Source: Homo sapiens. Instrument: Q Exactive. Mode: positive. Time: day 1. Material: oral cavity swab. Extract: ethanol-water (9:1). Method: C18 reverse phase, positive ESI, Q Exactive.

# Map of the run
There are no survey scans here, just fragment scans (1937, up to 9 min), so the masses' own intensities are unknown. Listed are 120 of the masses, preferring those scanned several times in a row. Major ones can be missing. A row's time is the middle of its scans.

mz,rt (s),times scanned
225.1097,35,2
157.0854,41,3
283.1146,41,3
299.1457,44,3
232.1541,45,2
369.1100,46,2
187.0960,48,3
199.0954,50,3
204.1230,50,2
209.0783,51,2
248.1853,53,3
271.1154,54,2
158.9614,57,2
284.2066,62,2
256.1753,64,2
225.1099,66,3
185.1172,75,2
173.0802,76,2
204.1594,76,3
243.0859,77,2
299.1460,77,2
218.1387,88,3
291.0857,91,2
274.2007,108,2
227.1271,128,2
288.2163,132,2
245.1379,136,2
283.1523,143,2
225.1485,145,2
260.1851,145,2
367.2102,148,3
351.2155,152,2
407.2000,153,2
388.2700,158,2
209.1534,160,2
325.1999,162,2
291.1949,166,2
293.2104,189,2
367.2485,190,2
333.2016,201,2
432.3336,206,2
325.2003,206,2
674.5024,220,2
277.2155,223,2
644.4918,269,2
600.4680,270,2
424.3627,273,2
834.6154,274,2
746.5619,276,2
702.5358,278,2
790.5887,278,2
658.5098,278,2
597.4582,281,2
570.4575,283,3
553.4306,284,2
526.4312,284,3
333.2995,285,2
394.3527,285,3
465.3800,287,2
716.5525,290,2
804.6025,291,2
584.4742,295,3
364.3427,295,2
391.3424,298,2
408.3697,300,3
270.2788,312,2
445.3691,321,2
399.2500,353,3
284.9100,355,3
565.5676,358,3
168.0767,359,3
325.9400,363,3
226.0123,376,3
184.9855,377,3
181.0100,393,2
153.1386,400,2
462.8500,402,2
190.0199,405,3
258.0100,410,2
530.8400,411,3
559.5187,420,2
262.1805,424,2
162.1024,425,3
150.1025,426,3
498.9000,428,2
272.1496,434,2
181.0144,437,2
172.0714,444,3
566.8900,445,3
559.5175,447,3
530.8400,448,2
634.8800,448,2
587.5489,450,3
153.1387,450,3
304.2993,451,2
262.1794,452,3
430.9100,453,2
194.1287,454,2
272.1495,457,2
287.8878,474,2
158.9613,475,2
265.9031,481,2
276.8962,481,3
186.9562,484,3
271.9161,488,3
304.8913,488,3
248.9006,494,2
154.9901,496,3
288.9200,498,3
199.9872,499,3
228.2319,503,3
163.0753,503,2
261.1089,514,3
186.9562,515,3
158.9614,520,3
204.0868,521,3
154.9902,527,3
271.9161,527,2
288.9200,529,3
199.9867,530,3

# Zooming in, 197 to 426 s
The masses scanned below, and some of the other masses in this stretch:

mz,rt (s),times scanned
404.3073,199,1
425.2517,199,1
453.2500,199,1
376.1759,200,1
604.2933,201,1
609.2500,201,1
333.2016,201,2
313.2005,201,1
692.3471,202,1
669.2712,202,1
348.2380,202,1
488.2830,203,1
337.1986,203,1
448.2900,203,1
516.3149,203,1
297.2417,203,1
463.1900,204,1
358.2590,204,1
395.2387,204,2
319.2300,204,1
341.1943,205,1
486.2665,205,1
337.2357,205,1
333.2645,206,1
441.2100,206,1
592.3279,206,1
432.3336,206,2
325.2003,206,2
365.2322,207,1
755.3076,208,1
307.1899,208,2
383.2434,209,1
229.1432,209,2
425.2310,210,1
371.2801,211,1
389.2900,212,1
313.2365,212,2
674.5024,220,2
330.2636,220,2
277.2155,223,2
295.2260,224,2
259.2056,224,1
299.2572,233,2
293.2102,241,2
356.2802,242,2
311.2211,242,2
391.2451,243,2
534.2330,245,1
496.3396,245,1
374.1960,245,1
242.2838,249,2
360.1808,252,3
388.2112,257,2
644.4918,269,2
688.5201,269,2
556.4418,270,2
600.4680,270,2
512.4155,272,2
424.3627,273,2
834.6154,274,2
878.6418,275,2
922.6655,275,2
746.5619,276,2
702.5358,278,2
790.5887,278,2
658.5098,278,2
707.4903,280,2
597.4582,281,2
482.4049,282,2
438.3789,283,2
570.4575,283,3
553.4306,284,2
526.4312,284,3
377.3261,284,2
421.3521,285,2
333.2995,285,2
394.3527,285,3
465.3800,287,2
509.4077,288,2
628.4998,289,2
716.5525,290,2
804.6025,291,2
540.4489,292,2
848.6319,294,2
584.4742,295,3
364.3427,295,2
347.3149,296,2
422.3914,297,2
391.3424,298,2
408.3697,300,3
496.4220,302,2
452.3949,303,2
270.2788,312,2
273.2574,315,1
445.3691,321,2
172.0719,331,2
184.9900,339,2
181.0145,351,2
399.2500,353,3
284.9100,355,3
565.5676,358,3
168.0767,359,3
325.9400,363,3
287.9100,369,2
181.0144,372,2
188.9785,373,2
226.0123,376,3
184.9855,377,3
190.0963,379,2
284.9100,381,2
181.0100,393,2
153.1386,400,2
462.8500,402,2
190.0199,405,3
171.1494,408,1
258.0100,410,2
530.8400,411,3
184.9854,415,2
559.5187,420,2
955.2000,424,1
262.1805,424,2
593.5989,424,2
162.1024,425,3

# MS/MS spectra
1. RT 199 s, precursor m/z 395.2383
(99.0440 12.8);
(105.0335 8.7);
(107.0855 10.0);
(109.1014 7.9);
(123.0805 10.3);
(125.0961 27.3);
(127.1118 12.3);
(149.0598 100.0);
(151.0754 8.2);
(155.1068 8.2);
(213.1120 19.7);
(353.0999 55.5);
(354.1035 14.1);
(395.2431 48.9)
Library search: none. No confident formula. By mass alone: 109.1014 C8H13+, 107.0855 C8H11+.

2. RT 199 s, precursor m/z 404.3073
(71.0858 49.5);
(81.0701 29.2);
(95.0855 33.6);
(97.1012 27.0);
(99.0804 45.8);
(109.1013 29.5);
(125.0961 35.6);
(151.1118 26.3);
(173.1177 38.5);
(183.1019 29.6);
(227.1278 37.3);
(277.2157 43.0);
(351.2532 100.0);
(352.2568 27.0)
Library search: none. No confident formula. By mass alone: 173.1177 C9H17O3+, 109.1013 C8H13+, 97.1012 C7H13+, 95.0855 C7H11+, 81.0701 C6H9+, 71.0858 C5H11+.

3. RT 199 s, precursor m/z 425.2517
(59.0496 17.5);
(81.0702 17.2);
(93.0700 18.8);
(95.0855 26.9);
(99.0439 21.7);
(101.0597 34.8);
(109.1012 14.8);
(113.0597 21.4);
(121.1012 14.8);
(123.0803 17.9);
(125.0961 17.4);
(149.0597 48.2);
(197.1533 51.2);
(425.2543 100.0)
Ion C23H37O7+, likely [M+H]+ of C23H36O7; structure open. A better scan would help confirm this. (p = 0.71).
Peaks: 59.0496 C3H7O+; 81.0702 C6H9+; 93.0700 C7H9+; 95.0855 C7H11+; 99.0439 C5H7O2+; 101.0597 C5H9O2+; 109.1012 C8H13+; 113.0597 C6H9O2+; 121.1012 C9H13+; 123.0803 C8H11O+; 125.0961 C8H13O+; 149.0597 C9H9O2+; 197.1533 C12H21O2+; 425.2543 precursor

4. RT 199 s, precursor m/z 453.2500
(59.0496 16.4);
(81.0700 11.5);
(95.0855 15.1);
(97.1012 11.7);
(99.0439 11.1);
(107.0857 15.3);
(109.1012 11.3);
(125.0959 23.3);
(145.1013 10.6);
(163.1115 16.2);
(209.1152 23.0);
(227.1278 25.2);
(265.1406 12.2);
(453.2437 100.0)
Possibly a dimer of the ion at 227.1278. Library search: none. Tentative formulas, best first: C25H33N4O4+, score 0.22. By mass alone: 145.1013 C11H13+, 109.1012 C8H13+, 107.0857 C8H11+, 97.1012 C7H13+, 95.0855 C7H11+, 81.0700 C6H9+, 59.0496 C3H7O+.

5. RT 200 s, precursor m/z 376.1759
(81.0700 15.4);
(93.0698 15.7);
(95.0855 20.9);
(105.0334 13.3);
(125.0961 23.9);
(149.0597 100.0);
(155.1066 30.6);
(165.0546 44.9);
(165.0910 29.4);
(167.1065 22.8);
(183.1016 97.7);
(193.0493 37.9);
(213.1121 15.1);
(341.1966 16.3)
[M+NH4]+ of C20H22O6; a weak lead is Triethylene glycol dibenzoate, O=C(OCCOCCOCCOC(=O)c1ccccc1)c1ccccc1 or something close to it. (p = 0.68).
Peaks: 81.0700 C6H9+; 93.0698 C7H9+; 95.0855 C7H11+; 105.0334 C7H5O+; 125.0961 C8H13O+; 149.0597 C9H9O2+; 155.1066 C9H15O2+; 165.0546 C9H9O3+; 165.0910 C10H13O2+; 167.1065 C10H15O2+; 183.1016 C10H15O3+; 193.0493 C10H9O4+; 213.1121 C11H17O4+
Ranked candidates for C20H22O6 [M+NH4]+: Triethylene glycol dibenzoate, O=C(OCCOCCOCCOC(=O)c1ccccc1)c1ccccc1, p=0.25; not listed, p=0.75

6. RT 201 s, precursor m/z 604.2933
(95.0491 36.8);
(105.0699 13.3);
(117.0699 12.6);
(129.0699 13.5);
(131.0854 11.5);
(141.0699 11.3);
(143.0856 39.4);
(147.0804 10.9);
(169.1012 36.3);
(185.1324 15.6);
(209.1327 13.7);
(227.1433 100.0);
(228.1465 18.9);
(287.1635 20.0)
Ion C28H46NO13+, likely [M+NH4]+ of C28H42O13; structure open. A better scan would help confirm this. (p = 0.85).
Peaks: 95.0491 C6H7O+; 105.0699 C8H9+; 117.0699 C9H9+; 129.0699 C10H9+; 131.0854 C10H11+; 141.0699 C11H9+; 143.0856 C11H11+; 147.0804 C10H11O+; 169.1012 C13H13+; 185.1324 C14H17+; 209.1327 C16H17+; 227.1433 C16H19O+; 287.1635 C18H23O3+

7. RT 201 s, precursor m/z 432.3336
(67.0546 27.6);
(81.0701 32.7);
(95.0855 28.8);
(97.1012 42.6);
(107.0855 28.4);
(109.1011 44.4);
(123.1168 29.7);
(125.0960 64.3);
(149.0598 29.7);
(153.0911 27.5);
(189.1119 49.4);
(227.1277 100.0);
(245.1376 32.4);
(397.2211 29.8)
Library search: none. Tentative formulas, best first: C23H46NO6+, score 0.21. By mass alone: 123.1168 C9H15+, 109.1011 C8H13+, 107.0855 C8H11+, 97.1012 C7H13+, 95.0855 C7H11+, 81.0701 C6H9+, 67.0546 C5H7+.

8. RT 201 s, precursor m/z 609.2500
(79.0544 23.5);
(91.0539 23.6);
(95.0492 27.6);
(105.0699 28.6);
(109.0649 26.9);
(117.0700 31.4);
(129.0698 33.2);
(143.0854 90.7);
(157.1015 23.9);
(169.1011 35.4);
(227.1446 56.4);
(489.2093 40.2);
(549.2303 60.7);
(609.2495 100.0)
Elutes with scan 6, and together they fit one molecule, C28H42O13, as [M+NH4]+ there and [M+Na]+ here. That would make the ion C28H42NaO13+.
Peaks: 79.0544 C6H7+; 91.0539 C7H7+; 95.0492 C6H7O+; 105.0699 C8H9+; 109.0649 C7H9O+; 117.0700 C9H9+; 129.0698 C10H9+; 143.0854 C11H11+; 157.1015 C12H13+; 169.1011 C13H13+; 549.2303 C26H38NaO11+; 609.2495 precursor

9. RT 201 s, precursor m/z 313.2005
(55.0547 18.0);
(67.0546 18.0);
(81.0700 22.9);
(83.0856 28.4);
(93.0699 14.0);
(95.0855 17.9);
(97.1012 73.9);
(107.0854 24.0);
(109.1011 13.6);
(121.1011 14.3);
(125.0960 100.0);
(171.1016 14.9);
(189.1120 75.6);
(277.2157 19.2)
Best ion formula, uncertain: C17H29O5+. (p = 0.88).
Peaks: 55.0547 C4H7+; 67.0546 C5H7+; 81.0700 C6H9+; 83.0856 C6H11+; 93.0699 C7H9+; 95.0855 C7H11+; 97.1012 C7H13+; 107.0854 C8H11+; 109.1011 C8H13+; 121.1011 C9H13+; 125.0960 C8H13O+; 171.1016 C9H15O3+; 189.1120 C9H17O4+

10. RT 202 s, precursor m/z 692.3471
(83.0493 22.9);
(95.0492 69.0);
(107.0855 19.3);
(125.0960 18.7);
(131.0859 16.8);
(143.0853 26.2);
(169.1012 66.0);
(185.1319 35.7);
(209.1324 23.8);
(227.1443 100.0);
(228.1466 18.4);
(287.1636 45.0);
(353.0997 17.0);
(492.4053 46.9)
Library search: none. No confident formula. By mass alone: 169.1012 C13H13+, 143.0853 C11H11+, 131.0859 C10H11+, 107.0855 C8H11+.

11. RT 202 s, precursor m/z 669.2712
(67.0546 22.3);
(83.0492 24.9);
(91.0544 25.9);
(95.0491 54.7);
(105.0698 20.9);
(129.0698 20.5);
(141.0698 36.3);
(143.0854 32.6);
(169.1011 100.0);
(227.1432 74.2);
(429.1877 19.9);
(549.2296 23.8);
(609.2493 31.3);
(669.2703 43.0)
Ion C30H46NaO15+, likely [M+Na]+ of C30H46O15; structure open. Another ion of the same compound would help confirm this. (p = 0.86).
Peaks: 67.0546 C5H7+; 83.0492 C5H7O+; 91.0544 C7H7+; 95.0491 C6H7O+; 105.0698 C8H9+; 129.0698 C10H9+; 141.0698 C11H9+; 143.0854 C11H11+; 169.1011 C13H13+; 227.1432 C16H19O+; 429.1877 C22H30NaO7+; 609.2493 C28H42NaO13+; 669.2703 precursor

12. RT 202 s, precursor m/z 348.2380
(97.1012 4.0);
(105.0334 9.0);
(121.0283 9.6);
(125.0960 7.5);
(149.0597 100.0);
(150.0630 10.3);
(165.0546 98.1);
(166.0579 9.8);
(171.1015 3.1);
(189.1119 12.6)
Ion C17H34NO6+, likely [M+NH4]+ of C17H30O6; structure open. (p = 0.86).
Peaks: 105.0334 C7H5O+; 121.0283 C7H5O2+; 125.0960 C8H13O+; 149.0597 C9H9O2+; 165.0546 C9H9O3+; 189.1119 C9H17O4+

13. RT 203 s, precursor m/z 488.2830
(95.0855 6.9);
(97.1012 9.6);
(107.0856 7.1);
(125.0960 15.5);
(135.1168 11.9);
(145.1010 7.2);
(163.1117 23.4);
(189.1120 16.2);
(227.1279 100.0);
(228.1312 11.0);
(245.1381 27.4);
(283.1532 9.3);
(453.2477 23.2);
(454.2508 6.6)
Best ion formula, uncertain: C24H42NO9+. Another ion of the same compound would help confirm this. (p = 0.59).
Peaks: 95.0855 C7H11+; 97.1012 C7H13+; 107.0856 C8H11+; 125.0960 C8H13O+; 135.1168 C10H15+; 145.1010 C11H13+; 163.1117 C11H15O+; 189.1120 C9H17O4+; 227.1279 C12H19O4+; 245.1381 C12H21O5+; 283.1532 C15H23O5+; 453.2477 C24H37O8+

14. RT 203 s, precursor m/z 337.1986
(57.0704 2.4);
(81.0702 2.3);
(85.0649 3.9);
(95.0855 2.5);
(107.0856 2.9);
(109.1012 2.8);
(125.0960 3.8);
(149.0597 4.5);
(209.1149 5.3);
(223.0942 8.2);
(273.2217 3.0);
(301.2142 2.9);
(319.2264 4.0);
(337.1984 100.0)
Best ion formula, uncertain: C19H29O5+. A better scan would help confirm this. (p = 0.77).
Peaks: 57.0704 C4H9+; 81.0702 C6H9+; 85.0649 C5H9O+; 95.0855 C7H11+; 107.0856 C8H11+; 109.1012 C8H13+; 125.0960 C8H13O+; 149.0597 C9H9O2+; 337.1984 precursor

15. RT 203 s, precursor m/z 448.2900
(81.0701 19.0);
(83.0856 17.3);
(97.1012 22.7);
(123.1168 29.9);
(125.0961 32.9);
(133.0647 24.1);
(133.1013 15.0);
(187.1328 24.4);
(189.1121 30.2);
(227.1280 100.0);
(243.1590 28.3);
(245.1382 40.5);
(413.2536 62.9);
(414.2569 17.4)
Best ion formula, uncertain: C22H42NO8+.
Peaks: 81.0701 C6H9+; 83.0856 C6H11+; 97.1012 C7H13+; 123.1168 C9H15+; 125.0961 C8H13O+; 133.0647 C9H9O+; 133.1013 C10H13+; 187.1328 C10H19O3+; 189.1121 C9H17O4+; 227.1280 C12H19O4+; 243.1590 C13H23O4+; 245.1382 C12H21O5+; 413.2536 C22H37O7+

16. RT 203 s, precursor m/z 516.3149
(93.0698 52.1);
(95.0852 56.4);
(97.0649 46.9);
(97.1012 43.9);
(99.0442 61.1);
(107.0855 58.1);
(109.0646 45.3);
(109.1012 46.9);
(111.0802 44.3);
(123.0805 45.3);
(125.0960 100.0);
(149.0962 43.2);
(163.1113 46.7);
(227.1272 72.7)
Best ion formula, uncertain: C26H46NO9+. (p = 0.51).
Peaks: 93.0698 C7H9+; 95.0852 C7H11+; 97.0649 C6H9O+; 97.1012 C7H13+; 99.0442 C5H7O2+; 107.0855 C8H11+; 109.0646 C7H9O+; 109.1012 C8H13+; 111.0802 C7H11O+; 123.0805 C8H11O+; 125.0960 C8H13O+; 149.0962 C10H13O+; 163.1113 C11H15O+; 227.1272 C12H19O4+
Ranked candidates for C26H42O9 [M+NH4]+: Pseudomonic acid D, CC(=CC(=O)OCCCCC=CCCC(=O)O)CC1OCC(CC2OC2C(C)C(C)O)C(O)C1O, p=0.43; not listed, p=0.57

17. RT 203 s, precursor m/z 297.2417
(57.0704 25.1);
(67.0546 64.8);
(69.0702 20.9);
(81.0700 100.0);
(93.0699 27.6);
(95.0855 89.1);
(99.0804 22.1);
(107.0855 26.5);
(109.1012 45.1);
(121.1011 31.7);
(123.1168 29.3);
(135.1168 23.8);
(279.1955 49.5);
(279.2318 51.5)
A weak lead: FA 18:1;O2, C18H34O4, [M+H-H2O]+. (p = 0.53).
Peaks: 57.0704 C4H9+; 67.0546 C5H7+; 69.0702 C5H9+; 81.0700 C6H9+; 93.0699 C7H9+; 95.0855 C7H11+; 99.0804 C6H11O+; 107.0855 C8H11+; 109.1012 C8H13+; 121.1011 C9H13+; 123.1168 C9H15+; 135.1168 C10H15+; 279.2318 C18H31O2+

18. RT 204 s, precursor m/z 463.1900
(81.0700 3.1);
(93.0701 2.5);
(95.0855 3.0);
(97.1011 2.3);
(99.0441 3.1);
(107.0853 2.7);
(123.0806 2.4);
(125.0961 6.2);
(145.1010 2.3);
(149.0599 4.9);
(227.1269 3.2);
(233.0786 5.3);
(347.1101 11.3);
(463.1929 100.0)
Best ion formula, uncertain: C22H32NaO9+. A better scan would help confirm this. (p = 0.84).
Peaks: 81.0700 C6H9+; 93.0701 C7H9+; 95.0855 C7H11+; 97.1011 C7H13+; 99.0441 C5H7O2+; 107.0853 C8H11+; 123.0806 C8H11O+; 125.0961 C8H13O+; 145.1010 C11H13+; 149.0599 C9H9O2+; 233.0786 C11H14NaO4+; 347.1101 C16H20NaO7+; 463.1929 precursor

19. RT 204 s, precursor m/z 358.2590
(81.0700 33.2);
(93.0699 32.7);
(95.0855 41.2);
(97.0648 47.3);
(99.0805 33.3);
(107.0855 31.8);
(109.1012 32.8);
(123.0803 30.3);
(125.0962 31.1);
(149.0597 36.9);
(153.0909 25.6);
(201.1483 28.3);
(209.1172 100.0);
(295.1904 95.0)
Best ion formula, uncertain: C19H36NO5+. (p = 0.56).
Peaks: 81.0700 C6H9+; 93.0699 C7H9+; 95.0855 C7H11+; 97.0648 C6H9O+; 99.0805 C6H11O+; 107.0855 C8H11+; 109.1012 C8H13+; 123.0803 C8H11O+; 125.0962 C8H13O+; 149.0597 C9H9O2+; 153.0909 C9H13O2+; 201.1483 C11H21O3+; 295.1904 C17H27O4+

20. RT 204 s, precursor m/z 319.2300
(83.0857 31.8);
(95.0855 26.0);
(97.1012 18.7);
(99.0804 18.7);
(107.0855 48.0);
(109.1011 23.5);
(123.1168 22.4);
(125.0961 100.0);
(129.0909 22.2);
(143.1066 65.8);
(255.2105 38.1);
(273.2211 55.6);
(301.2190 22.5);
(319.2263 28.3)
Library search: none. No confident formula. Losses from the precursor: H2O to 301.2190. By mass alone: 109.1011 C8H13+, 107.0855 C8H11+, 97.1012 C7H13+, 95.0855 C7H11+, 83.0857 C6H11+.

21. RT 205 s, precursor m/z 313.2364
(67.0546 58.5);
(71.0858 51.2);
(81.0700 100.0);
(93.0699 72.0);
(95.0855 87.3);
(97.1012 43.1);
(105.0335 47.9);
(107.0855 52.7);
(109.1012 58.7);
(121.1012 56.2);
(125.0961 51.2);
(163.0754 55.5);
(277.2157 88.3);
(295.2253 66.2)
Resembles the [M+H]+ spectrum of Protolichesterinic acid (C=C1C(=O)OC(CCCCCCCCCCCCC)C1C(=O)O, m/z 325.2373); the precursor differs by -C. (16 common, 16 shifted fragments) So [M+H]+ of C18H32O4. The formula is firmer than the structure.
Peaks: 67.0546 C5H7+; 71.0858 C5H11+; 81.0700 C6H9+; 93.0699 C7H9+; 95.0855 C7H11+; 97.1012 C7H13+; 107.0855 C8H11+; 109.1012 C8H13+; 121.1012 C9H13+; 163.0754 C10H11O2+; 277.2157 C18H29O2+; 295.2253 C18H31O3+

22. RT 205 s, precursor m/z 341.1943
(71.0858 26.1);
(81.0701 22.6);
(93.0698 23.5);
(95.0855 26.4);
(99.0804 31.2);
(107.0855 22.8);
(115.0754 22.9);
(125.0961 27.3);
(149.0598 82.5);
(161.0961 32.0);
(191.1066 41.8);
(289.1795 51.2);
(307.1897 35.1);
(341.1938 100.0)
Best ion formula, uncertain: C18H29O6+. A better scan would help confirm this. (p = 0.81).
Peaks: 71.0858 C5H11+; 81.0701 C6H9+; 93.0698 C7H9+; 95.0855 C7H11+; 99.0804 C6H11O+; 107.0855 C8H11+; 115.0754 C6H11O2+; 125.0961 C8H13O+; 149.0598 C9H9O2+; 161.0961 C11H13O+; 191.1066 C12H15O2+; 341.1938 precursor
Ranked candidates: 9-[(8-carboxyoctanoyl)oxy]-9-oxononanoic acid, O=C(O)CCCCCCCC(=O)OC(=O)CCCCCCCC(=O)O as [M+H-H2O]+, p=0.06; O=C1CCCCCCCC(=O)OC(=O)CCCCCCCC(=O)O1 as [M+H]+ (in silico), p=0.05; not listed, p=0.89

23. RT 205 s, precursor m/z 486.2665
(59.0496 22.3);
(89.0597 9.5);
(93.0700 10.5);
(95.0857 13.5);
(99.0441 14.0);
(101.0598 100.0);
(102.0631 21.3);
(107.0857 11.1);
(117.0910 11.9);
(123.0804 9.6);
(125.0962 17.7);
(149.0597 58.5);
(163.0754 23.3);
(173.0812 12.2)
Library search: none. Tentative formulas, best first: C28H40NO4S+, score 0.17. By mass alone: 107.0857 C8H11+, 95.0857 C7H11+, 93.0700 C7H9+, 89.0597 C4H9O2+, 59.0496 C3H7O+.

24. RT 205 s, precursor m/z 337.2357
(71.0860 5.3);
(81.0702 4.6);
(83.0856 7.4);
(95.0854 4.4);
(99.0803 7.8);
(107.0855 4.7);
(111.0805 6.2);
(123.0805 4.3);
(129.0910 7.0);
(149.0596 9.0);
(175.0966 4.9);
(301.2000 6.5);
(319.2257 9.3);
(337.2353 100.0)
Best ion formula, uncertain: C18H34NaO4+. (p = 0.81).
Peaks: 71.0860 C5H11+; 81.0702 C6H9+; 83.0856 C6H11+; 95.0854 C7H11+; 99.0803 C6H11O+; 107.0855 C8H11+; 111.0805 C7H11O+; 123.0805 C8H11O+; 129.0910 C7H13O2+; 175.0966 C8H15O4+; 319.2257 C18H32NaO3+; 337.2353 precursor

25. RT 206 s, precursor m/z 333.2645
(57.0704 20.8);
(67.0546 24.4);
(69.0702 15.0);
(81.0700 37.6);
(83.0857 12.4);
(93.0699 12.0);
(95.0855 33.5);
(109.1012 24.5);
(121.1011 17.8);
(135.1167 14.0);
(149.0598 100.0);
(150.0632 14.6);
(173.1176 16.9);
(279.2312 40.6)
Composition C18H37O5+; not identified further. (p = 1.00). Likely class: Fatty Acyls.
Peaks: 57.0704 C4H9+; 67.0546 C5H7+; 69.0702 C5H9+; 81.0700 C6H9+; 83.0857 C6H11+; 93.0699 C7H9+; 95.0855 C7H11+; 109.1012 C8H13+; 121.1011 C9H13+; 135.1167 C10H15+; 173.1176 C9H17O3+; 279.2312 C18H31O2+

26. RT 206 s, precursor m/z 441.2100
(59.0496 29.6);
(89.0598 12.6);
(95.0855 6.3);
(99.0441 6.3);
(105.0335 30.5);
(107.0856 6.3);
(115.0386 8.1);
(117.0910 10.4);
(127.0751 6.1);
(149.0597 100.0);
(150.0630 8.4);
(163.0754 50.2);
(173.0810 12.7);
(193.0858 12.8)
Best ion formula, uncertain: C22H33O9+. (p = 0.64).
Peaks: 59.0496 C3H7O+; 89.0598 C4H9O2+; 95.0855 C7H11+; 99.0441 C5H7O2+; 105.0335 C7H5O+; 107.0856 C8H11+; 115.0386 C5H7O3+; 117.0910 C6H13O2+; 127.0751 C7H11O2+; 149.0597 C9H9O2+; 163.0754 C10H11O2+; 173.0810 C8H13O4+; 193.0858 C11H13O3+

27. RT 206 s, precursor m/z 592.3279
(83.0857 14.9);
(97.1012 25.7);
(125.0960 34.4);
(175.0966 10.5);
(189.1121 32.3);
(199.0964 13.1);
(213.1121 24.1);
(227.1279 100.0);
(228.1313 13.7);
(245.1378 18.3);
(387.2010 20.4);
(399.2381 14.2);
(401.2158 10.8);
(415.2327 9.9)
Best ion formula, uncertain: C28H50NO12+.
Peaks: 83.0857 C6H11+; 97.1012 C7H13+; 125.0960 C8H13O+; 175.0966 C8H15O4+; 189.1121 C9H17O4+; 199.0964 C10H15O4+; 213.1121 C11H17O4+; 227.1279 C12H19O4+; 245.1378 C12H21O5+; 387.2010 C19H31O8+; 399.2381 C21H35O7+; 401.2158 C20H33O8+; 415.2327 C21H35O8+

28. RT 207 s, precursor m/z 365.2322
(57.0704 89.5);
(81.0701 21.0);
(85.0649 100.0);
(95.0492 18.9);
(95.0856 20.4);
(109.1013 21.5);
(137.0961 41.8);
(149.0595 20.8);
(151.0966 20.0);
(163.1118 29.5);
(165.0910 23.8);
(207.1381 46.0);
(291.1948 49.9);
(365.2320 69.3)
Composition C21H33O5+; not identified further. A better scan would help confirm this. (p = 0.97).
Peaks: 57.0704 C4H9+; 81.0701 C6H9+; 85.0649 C5H9O+; 95.0492 C6H7O+; 95.0856 C7H11+; 109.1013 C8H13+; 137.0961 C9H13O+; 149.0595 C9H9O2+; 151.0966 C6H15O4+; 163.1118 C11H15O+; 165.0910 C10H13O2+; 207.1381 C13H19O2+; 291.1948 C18H27O3+; 365.2320 precursor

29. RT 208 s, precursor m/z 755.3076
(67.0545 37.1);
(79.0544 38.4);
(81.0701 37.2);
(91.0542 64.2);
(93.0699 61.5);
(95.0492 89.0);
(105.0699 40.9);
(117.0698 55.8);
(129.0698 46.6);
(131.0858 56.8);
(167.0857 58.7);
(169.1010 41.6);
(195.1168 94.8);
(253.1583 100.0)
Best ion formula, uncertain: C34H52NaO17+. Another ion of the same compound would help confirm this. (p = 0.73).
Peaks: 67.0545 C5H7+; 79.0544 C6H7+; 81.0701 C6H9+; 91.0542 C7H7+; 93.0699 C7H9+; 95.0492 C6H7O+; 105.0699 C8H9+; 117.0698 C9H9+; 129.0698 C10H9+; 131.0858 C10H11+; 167.0857 C13H11+; 169.1010 C13H13+; 195.1168 C15H15+; 253.1583 C18H21O+

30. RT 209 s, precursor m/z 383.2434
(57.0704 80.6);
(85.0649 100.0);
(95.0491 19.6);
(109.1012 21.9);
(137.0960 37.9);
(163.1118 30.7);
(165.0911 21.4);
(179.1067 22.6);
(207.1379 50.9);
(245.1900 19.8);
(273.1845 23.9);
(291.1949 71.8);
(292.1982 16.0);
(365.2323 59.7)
A weak lead: MG 18:4;O2, C21H34O6, [M+H]+. (p = 0.56).
Peaks: 57.0704 C4H9+; 85.0649 C5H9O+; 95.0491 C6H7O+; 109.1012 C8H13+; 137.0960 C9H13O+; 163.1118 C11H15O+; 165.0911 C10H13O2+; 179.1067 C11H15O2+; 207.1379 C13H19O2+; 245.1900 C17H25O+; 273.1845 C18H25O2+; 291.1949 C18H27O3+; 365.2323 C21H33O5+

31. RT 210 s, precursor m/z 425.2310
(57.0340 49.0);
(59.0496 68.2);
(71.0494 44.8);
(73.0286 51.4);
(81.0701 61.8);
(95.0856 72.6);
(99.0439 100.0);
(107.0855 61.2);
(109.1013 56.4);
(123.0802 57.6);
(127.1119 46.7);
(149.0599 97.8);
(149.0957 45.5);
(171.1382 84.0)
Best ion formula, uncertain: C21H38KO6+. Another ion of the same compound would help confirm this. (p = 0.66).
Peaks: 57.0340 C3H5O+; 59.0496 C3H7O+; 71.0494 C4H7O+; 73.0286 C3H5O2+; 81.0701 C6H9+; 95.0856 C7H11+; 99.0439 C5H7O2+; 107.0855 C8H11+; 109.1013 C8H13+; 123.0802 C8H11O+; 127.1119 C8H15O+; 149.0599 C9H9O2+; 149.0957 C10H13O+; 171.1382 C10H19O2+

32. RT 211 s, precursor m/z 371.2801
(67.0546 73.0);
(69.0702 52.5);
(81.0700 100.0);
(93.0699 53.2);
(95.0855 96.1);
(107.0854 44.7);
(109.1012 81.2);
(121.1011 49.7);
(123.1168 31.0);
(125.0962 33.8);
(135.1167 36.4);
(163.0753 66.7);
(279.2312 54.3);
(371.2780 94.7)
Composition C21H39O5+; not identified further. (p = 0.99).
Peaks: 67.0546 C5H7+; 69.0702 C5H9+; 81.0700 C6H9+; 93.0699 C7H9+; 95.0855 C7H11+; 107.0854 C8H11+; 109.1012 C8H13+; 121.1011 C9H13+; 123.1168 C9H15+; 125.0962 C8H13O+; 135.1167 C10H15+; 163.0753 C10H11O2+; 279.2312 C18H31O2+; 371.2780 precursor

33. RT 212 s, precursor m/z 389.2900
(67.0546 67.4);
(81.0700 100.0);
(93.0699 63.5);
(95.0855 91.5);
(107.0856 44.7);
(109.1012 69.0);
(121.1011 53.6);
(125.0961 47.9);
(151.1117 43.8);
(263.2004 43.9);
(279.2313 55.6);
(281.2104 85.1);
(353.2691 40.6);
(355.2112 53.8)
Composition C21H41O6+; not identified further. Another ion of the same compound would help confirm this. (p = 0.92).
Peaks: 67.0546 C5H7+; 81.0700 C6H9+; 93.0699 C7H9+; 95.0855 C7H11+; 107.0856 C8H11+; 109.1012 C8H13+; 121.1011 C9H13+; 125.0961 C8H13O+; 151.1117 C10H15O+; 279.2313 C18H31O2+; 353.2691 C21H37O4+

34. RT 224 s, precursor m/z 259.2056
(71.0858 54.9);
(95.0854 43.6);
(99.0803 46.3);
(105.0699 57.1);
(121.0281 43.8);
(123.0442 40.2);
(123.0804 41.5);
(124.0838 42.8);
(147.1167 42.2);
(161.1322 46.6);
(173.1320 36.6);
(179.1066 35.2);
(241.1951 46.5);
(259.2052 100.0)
Composition C18H27O+; not identified further. (p = 1.00).
Peaks: 71.0858 C5H11+; 95.0854 C7H11+; 99.0803 C6H11O+; 105.0699 C8H9+; 123.0804 C8H11O+; 147.1167 C11H15+; 161.1322 C12H17+; 173.1320 C13H17+; 241.1951 C18H25+; 259.2052 precursor

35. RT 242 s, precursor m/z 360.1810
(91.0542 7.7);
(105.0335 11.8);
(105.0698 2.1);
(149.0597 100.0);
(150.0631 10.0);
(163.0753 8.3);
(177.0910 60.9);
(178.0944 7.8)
Ion C20H26NO5+, likely [M+NH4]+ of C20H22O5; structure open. (p = 0.96). Likely class: Benzene and substituted derivatives.
Peaks: 91.0542 C7H7+; 105.0335 C7H5O+; 149.0597 C9H9O2+; 163.0753 C10H11O2+; 177.0910 C11H13O2+
Ranked candidates for C20H22O5 [M+NH4]+: O=C(CCc1ccccc1)OCCOCCOC(=O)c1ccccc1 (in silico), p=0.17; Di(propylene glycol) dibenzoate, CC(COCC(C)OC(=O)c1ccccc1)OC(=O)c1ccccc1, p=0.06; not listed, p=0.77

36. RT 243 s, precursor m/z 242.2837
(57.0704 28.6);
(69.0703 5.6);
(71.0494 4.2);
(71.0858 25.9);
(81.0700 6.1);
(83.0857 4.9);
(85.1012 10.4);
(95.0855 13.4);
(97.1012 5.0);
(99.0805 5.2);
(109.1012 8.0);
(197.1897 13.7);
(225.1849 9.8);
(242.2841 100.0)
Composition C16H36N+; not identified further. (p = 0.99).
Peaks: 57.0704 C4H9+; 69.0703 C5H9+; 71.0858 C5H11+; 83.0857 C6H11+; 85.1012 C6H13+; 97.1012 C7H13+; 242.2841 precursor

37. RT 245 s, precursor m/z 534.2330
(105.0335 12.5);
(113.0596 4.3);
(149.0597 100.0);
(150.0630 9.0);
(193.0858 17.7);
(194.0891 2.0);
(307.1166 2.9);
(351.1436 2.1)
Ion C27H36NO10+, likely [M+NH4]+ of C27H32O10; structure open. (p = 0.97). Likely class: Benzene and substituted derivatives.
Peaks: 105.0335 C7H5O+; 113.0596 C6H9O2+; 149.0597 C9H9O2+; 193.0858 C11H13O3+
Ranked candidates for C27H32O10 [M+NH4]+: O=C(CCCC(=O)OCCOCCOC(=O)c1ccccc1)OCCOCCOC(=O)c1ccccc1 (in silico), p=0.20; not listed, p=0.80

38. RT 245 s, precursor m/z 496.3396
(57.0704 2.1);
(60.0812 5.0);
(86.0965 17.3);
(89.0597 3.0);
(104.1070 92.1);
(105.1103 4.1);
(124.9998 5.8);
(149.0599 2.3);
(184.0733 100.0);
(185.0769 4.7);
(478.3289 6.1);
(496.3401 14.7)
Level 3: LPC 16:0 | C24H50NO7P | [M+H]+. Branching and the place of the chain on the backbone are not determined.
Peaks: 60.0812 C3H10N+; 86.0965 C5H12N+; 104.1070 C5H14NO+; 124.9998 C2H6O4P+; 184.0733 C5H15NO4P+; 478.3289 C24H49NO6P+; 496.3401 precursor

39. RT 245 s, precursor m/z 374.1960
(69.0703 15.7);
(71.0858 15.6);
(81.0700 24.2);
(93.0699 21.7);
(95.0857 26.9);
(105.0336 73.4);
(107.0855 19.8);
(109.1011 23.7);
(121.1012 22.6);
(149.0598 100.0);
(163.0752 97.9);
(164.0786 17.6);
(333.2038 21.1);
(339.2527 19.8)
Ion C21H28NO5+, likely [M+NH4]+ of C21H24O5; structure open. (p = 0.91).
Peaks: 69.0703 C5H9+; 71.0858 C5H11+; 81.0700 C6H9+; 93.0699 C7H9+; 95.0857 C7H11+; 105.0336 C7H5O+; 107.0855 C8H11+; 109.1011 C8H13+; 121.1012 C9H13+; 149.0598 C9H9O2+; 163.0752 C10H11O2+

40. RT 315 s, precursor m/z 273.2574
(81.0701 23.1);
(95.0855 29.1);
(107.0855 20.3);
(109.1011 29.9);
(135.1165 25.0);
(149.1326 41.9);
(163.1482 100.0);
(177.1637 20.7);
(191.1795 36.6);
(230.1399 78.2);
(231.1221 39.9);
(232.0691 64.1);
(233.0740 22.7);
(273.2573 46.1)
Composition C20H33+; not identified further. (p = 1.00).
Peaks: 81.0701 C6H9+; 95.0855 C7H11+; 107.0855 C8H11+; 109.1011 C8H13+; 135.1165 C10H15+; 149.1326 C11H17+; 163.1482 C12H19+; 177.1637 C13H21+; 191.1795 C14H23+; 273.2573 precursor

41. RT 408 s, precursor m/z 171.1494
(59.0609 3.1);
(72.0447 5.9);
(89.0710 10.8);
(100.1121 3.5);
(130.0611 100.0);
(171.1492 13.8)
Ion C9H19N2O+, likely [M+H]+ of C9H18N2O; structure open. Some main peaks are unassigned, so the spectrum may be mixed.

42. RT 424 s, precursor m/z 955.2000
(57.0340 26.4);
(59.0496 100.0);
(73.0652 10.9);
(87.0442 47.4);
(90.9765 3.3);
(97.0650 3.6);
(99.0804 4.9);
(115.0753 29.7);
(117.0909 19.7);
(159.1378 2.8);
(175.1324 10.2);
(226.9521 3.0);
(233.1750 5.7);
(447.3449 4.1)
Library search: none. No confident formula. By mass alone: 87.0442 C4H7O2+, 73.0652 C4H9O+, 59.0496 C3H7O+, 57.0340 C3H5O+.

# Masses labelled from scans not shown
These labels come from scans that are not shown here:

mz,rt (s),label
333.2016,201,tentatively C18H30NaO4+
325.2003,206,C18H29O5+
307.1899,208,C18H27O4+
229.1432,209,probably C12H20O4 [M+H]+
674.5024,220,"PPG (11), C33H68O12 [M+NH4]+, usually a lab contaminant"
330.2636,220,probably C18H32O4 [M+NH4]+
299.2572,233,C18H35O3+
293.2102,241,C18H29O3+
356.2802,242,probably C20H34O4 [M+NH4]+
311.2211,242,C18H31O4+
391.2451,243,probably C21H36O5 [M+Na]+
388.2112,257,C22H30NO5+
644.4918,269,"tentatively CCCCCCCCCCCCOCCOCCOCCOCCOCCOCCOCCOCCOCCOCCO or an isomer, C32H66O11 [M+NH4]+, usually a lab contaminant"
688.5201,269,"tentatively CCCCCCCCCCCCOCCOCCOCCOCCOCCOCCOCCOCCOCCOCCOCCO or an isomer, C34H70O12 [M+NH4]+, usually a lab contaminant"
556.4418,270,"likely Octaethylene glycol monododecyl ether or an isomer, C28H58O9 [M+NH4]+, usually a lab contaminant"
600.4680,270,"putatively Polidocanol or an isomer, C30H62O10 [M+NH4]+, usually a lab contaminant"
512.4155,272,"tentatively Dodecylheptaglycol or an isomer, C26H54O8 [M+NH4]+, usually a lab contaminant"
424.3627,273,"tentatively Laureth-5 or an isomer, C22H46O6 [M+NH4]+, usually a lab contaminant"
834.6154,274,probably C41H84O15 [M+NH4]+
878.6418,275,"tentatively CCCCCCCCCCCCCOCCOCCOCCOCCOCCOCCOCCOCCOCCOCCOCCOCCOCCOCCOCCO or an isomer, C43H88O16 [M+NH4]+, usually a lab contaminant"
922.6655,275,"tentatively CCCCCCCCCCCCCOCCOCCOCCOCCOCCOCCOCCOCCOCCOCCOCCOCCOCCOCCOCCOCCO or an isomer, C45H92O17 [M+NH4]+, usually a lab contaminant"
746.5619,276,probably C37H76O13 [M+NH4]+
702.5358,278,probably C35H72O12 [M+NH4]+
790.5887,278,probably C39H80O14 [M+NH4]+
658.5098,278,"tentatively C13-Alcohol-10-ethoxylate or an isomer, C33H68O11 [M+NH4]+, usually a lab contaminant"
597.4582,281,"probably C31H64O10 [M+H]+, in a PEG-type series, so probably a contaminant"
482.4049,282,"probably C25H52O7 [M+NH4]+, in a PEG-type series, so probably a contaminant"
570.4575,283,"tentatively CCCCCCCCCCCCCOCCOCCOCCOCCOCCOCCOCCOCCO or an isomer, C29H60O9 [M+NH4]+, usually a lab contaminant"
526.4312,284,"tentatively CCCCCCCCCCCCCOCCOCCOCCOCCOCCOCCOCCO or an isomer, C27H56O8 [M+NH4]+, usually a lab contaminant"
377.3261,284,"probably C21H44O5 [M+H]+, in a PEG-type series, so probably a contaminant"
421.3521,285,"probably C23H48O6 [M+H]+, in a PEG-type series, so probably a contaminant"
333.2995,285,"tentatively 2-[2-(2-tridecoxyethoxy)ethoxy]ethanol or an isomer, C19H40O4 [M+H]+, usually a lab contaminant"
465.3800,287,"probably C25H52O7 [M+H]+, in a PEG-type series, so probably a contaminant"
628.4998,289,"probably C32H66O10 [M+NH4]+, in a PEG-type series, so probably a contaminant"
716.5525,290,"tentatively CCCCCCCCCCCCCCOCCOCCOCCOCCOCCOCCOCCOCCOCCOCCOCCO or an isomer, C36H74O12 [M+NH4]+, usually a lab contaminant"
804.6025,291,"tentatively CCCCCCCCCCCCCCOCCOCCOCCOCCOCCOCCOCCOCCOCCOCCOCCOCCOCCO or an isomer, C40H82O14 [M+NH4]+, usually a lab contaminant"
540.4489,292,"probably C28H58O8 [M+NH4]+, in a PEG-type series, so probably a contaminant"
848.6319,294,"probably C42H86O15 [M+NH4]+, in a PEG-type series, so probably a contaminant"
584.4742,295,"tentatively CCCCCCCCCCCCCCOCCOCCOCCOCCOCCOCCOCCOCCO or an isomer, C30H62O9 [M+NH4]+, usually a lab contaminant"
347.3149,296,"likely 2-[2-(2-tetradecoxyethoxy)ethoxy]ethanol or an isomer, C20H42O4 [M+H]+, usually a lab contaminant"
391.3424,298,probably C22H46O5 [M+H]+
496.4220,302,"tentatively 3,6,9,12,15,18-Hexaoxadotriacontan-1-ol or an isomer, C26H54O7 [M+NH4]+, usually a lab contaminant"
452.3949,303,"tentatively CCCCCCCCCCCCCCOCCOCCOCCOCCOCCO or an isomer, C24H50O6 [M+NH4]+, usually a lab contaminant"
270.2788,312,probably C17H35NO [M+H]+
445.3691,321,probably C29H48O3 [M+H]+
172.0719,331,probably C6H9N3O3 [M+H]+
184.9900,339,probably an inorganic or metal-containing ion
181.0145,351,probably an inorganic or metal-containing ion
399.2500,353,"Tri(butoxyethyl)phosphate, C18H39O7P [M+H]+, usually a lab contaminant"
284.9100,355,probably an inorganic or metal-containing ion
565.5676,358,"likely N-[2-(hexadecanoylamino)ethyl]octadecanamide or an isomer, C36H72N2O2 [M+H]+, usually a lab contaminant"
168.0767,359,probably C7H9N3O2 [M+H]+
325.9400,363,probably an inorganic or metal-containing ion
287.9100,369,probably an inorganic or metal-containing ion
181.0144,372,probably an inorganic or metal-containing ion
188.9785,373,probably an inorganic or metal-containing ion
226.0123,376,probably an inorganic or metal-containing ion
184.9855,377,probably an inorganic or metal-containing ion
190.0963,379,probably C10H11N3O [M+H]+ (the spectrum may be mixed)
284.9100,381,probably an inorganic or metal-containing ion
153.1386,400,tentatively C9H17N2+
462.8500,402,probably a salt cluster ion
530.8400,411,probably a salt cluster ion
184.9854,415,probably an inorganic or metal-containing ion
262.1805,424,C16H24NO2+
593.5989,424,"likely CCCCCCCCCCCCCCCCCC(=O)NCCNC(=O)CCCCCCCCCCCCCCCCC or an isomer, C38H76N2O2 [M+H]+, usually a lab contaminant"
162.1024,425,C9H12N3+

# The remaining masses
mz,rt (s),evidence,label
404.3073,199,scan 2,unassigned
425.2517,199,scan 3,probably C23H36O7 [M+H]+
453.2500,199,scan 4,unassigned
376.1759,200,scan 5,"tentatively Triethylene glycol dibenzoate or an isomer, C20H22O6 [M+NH4]+, usually a lab contaminant"
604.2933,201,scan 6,probably C28H42O13 [M+NH4]+
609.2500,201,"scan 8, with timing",probably [M+Na]+ of the molecule that gives 604.2933 (C28H42O13)
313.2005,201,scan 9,tentatively C17H29O5+
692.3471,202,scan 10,unassigned
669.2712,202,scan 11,probably C30H46O15 [M+Na]+
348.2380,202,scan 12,probably C17H30O6 [M+NH4]+
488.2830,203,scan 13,tentatively C24H42NO9+
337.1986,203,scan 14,tentatively C19H29O5+
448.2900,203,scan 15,tentatively C22H42NO8+
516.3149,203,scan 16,tentatively C26H46NO9+
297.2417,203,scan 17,"tentatively FA 18:1;O2, C18H34O4 [M+H-H2O]+"
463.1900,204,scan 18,tentatively C22H32NaO9+
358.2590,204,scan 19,tentatively C19H36NO5+
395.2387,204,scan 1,unassigned
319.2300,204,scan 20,unassigned
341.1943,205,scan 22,tentatively C18H29O6+
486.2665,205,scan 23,unassigned
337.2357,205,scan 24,tentatively C18H34NaO4+
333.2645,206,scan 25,C18H37O5+
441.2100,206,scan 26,tentatively C22H33O9+
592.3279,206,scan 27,tentatively C28H50NO12+
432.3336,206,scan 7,unassigned
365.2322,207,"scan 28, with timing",probably [M+H-H2O]+ of the molecule that gives 383.2434 (tentatively MG 18:4;O2)
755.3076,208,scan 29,tentatively C34H52NaO17+
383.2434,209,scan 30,"tentatively MG 18:4;O2, C21H34O6 [M+H]+"
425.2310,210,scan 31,tentatively C21H38KO6+
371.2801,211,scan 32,C21H39O5+
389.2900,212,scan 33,probably C21H41O6+
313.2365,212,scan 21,probably C18H32O4 [M+H]+
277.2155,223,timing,probably [M+H-2H2O]+ of the molecule that gives 330.2636 (C18H32O4)
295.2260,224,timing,probably [M+H-H2O]+ of the molecule that gives 330.2636 (C18H32O4)
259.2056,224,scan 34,C18H27O+
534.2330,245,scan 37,probably C27H32O10 [M+NH4]+
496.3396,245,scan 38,"LPC 16:0, C24H50NO7P [M+H]+"
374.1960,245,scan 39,probably C21H24O5 [M+NH4]+
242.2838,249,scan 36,C16H36N+
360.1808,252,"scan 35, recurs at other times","probably C20H22O5 [M+NH4]+ (perhaps background, or a peak's tail)"
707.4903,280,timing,probably [M+Na]+ of the molecule that gives 702.5358 (C35H72O12)
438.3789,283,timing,"probably [M+NH4]+ of the molecule that gives 421.3521 (C23H48O6), in a PEG-type series, so probably a contaminant"
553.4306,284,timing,"probably [M+H]+ of the molecule that gives 570.4575 (tentatively CCCCCCCCCCCCCOCCOCCOCCOCCOCCOCCOCCOCCO or an isomer), usually a lab contaminant"
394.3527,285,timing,"probably [M+NH4]+ of the molecule that gives 377.3261 (C21H44O5), in a PEG-type series, so probably a contaminant"
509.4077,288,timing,"probably [M+H]+ of the molecule that gives 526.4312 (tentatively CCCCCCCCCCCCCOCCOCCOCCOCCOCCOCCOCCO or an isomer), usually a lab contaminant"
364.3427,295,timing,"probably [M+NH4]+ of the molecule that gives 347.3149 (likely 2-[2-(2-tetradecoxyethoxy)ethoxy]ethanol or an isomer), usually a lab contaminant"
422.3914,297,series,"likely an ethoxylated polymer, one of a series 44.026 Da apart in neutral mass"
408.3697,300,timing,probably [M+NH4]+ of the molecule that gives 391.3424 (C22H46O5)
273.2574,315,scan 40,C20H33+
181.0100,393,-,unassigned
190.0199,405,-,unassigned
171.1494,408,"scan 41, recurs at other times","probably C9H18N2O [M+H]+ (the spectrum may be mixed) (perhaps background, or a peak's tail)"
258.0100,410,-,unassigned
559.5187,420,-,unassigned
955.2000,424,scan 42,unassigned

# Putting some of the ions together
- At 201 s, 2 masses probably come from one molecule, C28H42O13: 604.2933 [M+NH4]+ and 609.2500 [M+Na]+.
- At 209 s, 2 masses probably come from one molecule, tentatively MG 18:4;O2 (C21H34O6): 383.2434 [M+H]+ and 365.2322 [M+H-H2O]+.
- At 220 s, 3 masses probably come from one molecule, C18H32O4: 330.2636 [M+NH4]+, 295.2260 [M+H-H2O]+ and 277.2155 [M+H-2H2O]+.
- At 278 s, 2 masses probably come from one molecule, C35H72O12: 702.5358 [M+NH4]+ and 707.4903 [M+Na]+.
- At 283 s, 2 masses probably come from one molecule, tentatively CCCCCCCCCCCCCOCCOCCOCCOCCOCCOCCOCCOCCO or an isomer (C29H60O9), usually a lab contaminant: 570.4575 [M+NH4]+ and 553.4306 [M+H]+.
- At 284 s, 2 masses probably come from one molecule, tentatively CCCCCCCCCCCCCOCCOCCOCCOCCOCCOCCOCCO or an isomer (C27H56O8), usually a lab contaminant: 526.4312 [M+NH4]+ and 509.4077 [M+H]+.
- At 284 s, 2 masses probably come from one molecule, C21H44O5, in a PEG-type series, so probably a contaminant: 377.3261 [M+H]+ and 394.3527 [M+NH4]+.
- At 285 s, 2 masses probably come from one molecule, C23H48O6, in a PEG-type series, so probably a contaminant: 421.3521 [M+H]+ and 438.3789 [M+NH4]+.
- At 296 s, 2 masses probably come from one molecule, likely 2-[2-(2-tetradecoxyethoxy)ethoxy]ethanol or an isomer (C20H42O4), usually a lab contaminant: 347.3149 [M+H]+ and 364.3427 [M+NH4]+.
- At 298 s, 2 masses probably come from one molecule, C22H46O5: 391.3424 [M+H]+ and 408.3697 [M+NH4]+.